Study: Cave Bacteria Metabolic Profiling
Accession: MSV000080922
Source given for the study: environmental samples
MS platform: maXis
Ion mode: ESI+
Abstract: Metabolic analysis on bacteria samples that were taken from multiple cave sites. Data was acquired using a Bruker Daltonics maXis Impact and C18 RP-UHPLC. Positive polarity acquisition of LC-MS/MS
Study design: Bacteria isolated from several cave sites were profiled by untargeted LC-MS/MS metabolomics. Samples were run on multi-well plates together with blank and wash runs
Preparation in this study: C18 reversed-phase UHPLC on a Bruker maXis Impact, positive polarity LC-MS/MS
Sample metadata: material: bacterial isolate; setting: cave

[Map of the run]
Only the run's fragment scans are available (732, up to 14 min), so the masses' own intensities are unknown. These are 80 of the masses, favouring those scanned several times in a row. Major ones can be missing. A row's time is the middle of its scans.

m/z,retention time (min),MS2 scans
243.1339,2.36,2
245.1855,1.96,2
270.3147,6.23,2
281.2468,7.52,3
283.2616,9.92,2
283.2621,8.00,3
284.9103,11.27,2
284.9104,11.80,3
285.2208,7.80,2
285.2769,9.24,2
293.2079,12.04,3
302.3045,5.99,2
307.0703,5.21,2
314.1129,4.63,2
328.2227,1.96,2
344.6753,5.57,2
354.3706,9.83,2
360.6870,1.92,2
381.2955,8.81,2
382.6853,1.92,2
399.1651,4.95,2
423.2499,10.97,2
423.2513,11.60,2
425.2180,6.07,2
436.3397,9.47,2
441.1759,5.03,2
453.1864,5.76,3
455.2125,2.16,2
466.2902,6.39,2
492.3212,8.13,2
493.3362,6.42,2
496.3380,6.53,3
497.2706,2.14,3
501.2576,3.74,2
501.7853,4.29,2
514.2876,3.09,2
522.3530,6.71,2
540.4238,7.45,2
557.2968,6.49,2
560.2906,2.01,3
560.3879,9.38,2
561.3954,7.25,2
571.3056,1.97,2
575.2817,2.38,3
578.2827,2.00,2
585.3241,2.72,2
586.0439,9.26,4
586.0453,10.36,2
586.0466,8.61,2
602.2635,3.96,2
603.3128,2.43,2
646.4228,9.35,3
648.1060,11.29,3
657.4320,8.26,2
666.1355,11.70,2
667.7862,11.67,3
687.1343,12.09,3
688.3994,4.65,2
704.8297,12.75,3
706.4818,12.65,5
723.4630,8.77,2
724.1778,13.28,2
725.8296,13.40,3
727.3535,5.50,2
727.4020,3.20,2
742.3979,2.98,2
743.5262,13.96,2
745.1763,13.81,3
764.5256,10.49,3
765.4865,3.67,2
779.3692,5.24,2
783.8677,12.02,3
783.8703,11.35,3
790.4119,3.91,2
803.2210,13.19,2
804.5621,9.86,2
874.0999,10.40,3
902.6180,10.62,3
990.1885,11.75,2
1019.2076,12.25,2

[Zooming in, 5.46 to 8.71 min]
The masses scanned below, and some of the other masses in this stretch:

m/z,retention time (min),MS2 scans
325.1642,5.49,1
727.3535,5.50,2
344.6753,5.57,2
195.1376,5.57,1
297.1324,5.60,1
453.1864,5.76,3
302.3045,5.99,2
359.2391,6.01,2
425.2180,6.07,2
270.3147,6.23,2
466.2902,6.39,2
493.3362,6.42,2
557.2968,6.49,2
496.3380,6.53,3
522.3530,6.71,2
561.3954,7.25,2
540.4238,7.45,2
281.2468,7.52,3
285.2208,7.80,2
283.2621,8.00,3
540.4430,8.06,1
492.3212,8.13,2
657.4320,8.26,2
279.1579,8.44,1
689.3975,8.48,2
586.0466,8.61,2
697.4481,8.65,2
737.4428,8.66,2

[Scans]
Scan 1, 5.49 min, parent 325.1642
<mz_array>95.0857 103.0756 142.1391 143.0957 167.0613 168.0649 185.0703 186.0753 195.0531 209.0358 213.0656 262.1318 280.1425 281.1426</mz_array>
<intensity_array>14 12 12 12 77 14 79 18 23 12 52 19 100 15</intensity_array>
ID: Ion C18H21N4O2+, likely [M+H]+ of C18H20N4O2; structure open. A better scan would help confirm this.
Assigned peaks: 281.1426 C16H17N4O+ (C2H4O lost); 280.1425 C17H18N3O+ (CH3NO lost); 262.1318 C17H16N3+ (CH5NO2 lost); 213.0656 C12H9N2O2+ (C6H12N2 lost); 195.0531 C12H7N2O+ (C6H14N2O lost); 185.0703 C11H9N2O+ (C7H12N2O lost); 167.0613 C11H7N2+ (C7H14N2O2 lost); 103.0756 C5H11O2+; 95.0857 C7H11+

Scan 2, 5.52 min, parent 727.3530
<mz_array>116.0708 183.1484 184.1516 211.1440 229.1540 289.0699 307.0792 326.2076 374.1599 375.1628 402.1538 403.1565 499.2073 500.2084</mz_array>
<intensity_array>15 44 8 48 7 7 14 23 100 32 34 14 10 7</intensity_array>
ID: Small ions: 116.0708 C5H10NO2+. No formula scored well. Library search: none.

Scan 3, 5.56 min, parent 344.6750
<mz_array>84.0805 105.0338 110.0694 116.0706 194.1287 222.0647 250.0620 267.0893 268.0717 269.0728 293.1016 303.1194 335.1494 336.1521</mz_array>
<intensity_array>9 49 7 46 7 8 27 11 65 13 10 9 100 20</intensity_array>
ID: Small ions: 116.0706 C5H10NO2+, 84.0805 C5H10N+. No formula scored well. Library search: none.

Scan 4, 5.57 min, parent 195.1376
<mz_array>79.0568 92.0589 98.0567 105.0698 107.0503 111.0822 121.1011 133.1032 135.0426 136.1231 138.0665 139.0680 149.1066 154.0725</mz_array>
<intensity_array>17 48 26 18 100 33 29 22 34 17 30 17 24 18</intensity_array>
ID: Ion C12H19O2+, likely [M+H]+ of C12H18O2; structure open. Some main peaks are unassigned, so the spectrum may be mixed.

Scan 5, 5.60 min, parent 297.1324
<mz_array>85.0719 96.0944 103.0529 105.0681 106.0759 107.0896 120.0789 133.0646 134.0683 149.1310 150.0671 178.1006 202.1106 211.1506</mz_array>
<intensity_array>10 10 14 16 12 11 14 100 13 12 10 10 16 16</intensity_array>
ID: No formula scored well. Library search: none.

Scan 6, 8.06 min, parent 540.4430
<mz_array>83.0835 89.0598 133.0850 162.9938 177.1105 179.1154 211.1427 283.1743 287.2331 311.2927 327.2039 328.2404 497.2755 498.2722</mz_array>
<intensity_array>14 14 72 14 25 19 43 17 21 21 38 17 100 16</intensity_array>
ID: Best ion formula, uncertain: C28H62NO8+. A better scan would help confirm this. Some main peaks are unassigned, so the spectrum may be mixed.

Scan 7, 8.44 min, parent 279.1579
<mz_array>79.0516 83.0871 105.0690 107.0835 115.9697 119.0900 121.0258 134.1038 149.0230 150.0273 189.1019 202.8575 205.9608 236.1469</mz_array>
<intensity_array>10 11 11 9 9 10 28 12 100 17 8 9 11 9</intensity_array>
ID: Best ion formula, uncertain: C16H23O4+. Likely class: Benzene and substituted derivatives.
Assigned peaks: 149.0230 C8H5O3+ (C8H18O lost); 105.0690 C8H9+ (C8H14O4 lost); 83.0871 C6H11+ (C10H12O4 lost)
Possible structures for C16H22O4 [M+H]+ (probability): Dibutyl phthalate, CCCCOC(=O)c1ccccc1C(=O)OCCCC, p=0.25; Octyl hydrogen phthalate, CCCCCCCCOC(=O)c1ccccc1C(=O)O, p=0.06; other, p=0.69

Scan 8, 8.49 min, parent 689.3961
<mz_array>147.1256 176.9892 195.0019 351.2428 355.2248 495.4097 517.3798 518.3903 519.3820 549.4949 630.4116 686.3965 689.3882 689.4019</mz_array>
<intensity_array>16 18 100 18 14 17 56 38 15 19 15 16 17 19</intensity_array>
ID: Small ions: 147.1256 C5H15N4O+. No formula scored well. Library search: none.

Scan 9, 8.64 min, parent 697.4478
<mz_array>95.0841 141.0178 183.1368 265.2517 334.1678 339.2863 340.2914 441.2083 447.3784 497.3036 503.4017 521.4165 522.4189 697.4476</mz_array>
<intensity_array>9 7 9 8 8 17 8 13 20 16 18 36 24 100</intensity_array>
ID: Losses from the precursor: C6H8O6 to 521.4165. Tentative formulas, best first: C33H65N2O13+ 0.13. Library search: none.

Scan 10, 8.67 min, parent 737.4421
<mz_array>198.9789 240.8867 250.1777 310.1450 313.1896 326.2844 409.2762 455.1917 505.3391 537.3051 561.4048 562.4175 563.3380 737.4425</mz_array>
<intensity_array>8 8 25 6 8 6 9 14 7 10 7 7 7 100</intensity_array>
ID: Losses from the precursor: C6H8O6 to 561.4048. Tentative formulas, best first: C40H66O10P+ 0.09. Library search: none.

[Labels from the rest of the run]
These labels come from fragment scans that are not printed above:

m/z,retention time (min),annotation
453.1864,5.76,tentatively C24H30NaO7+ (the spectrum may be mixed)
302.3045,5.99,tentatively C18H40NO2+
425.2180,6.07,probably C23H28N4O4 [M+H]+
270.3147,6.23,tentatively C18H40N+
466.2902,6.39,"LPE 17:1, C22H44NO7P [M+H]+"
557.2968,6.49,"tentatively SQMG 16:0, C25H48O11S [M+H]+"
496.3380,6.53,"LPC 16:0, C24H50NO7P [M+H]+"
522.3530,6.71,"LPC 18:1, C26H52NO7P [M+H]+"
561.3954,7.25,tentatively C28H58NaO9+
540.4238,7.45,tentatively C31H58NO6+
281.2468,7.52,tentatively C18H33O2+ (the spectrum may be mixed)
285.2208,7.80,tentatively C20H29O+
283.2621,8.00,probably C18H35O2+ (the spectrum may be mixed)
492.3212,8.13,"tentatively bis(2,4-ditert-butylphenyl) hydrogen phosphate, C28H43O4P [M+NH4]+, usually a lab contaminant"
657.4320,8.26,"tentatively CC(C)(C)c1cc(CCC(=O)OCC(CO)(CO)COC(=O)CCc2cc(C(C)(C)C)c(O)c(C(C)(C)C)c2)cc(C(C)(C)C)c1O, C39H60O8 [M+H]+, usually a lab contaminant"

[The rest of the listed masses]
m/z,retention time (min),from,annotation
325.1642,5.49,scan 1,probably C18H20N4O2 [M+H]+
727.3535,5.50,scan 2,unlabelled
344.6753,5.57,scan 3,unlabelled
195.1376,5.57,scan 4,probably C12H18O2 [M+H]+ (the spectrum may be mixed)
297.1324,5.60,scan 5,unlabelled
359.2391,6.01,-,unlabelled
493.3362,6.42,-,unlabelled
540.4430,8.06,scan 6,tentatively C28H62NO8+ (the spectrum may be mixed)
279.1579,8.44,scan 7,tentatively C16H23O4+
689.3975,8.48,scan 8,unlabelled
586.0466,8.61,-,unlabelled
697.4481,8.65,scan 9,unlabelled
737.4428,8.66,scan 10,unlabelled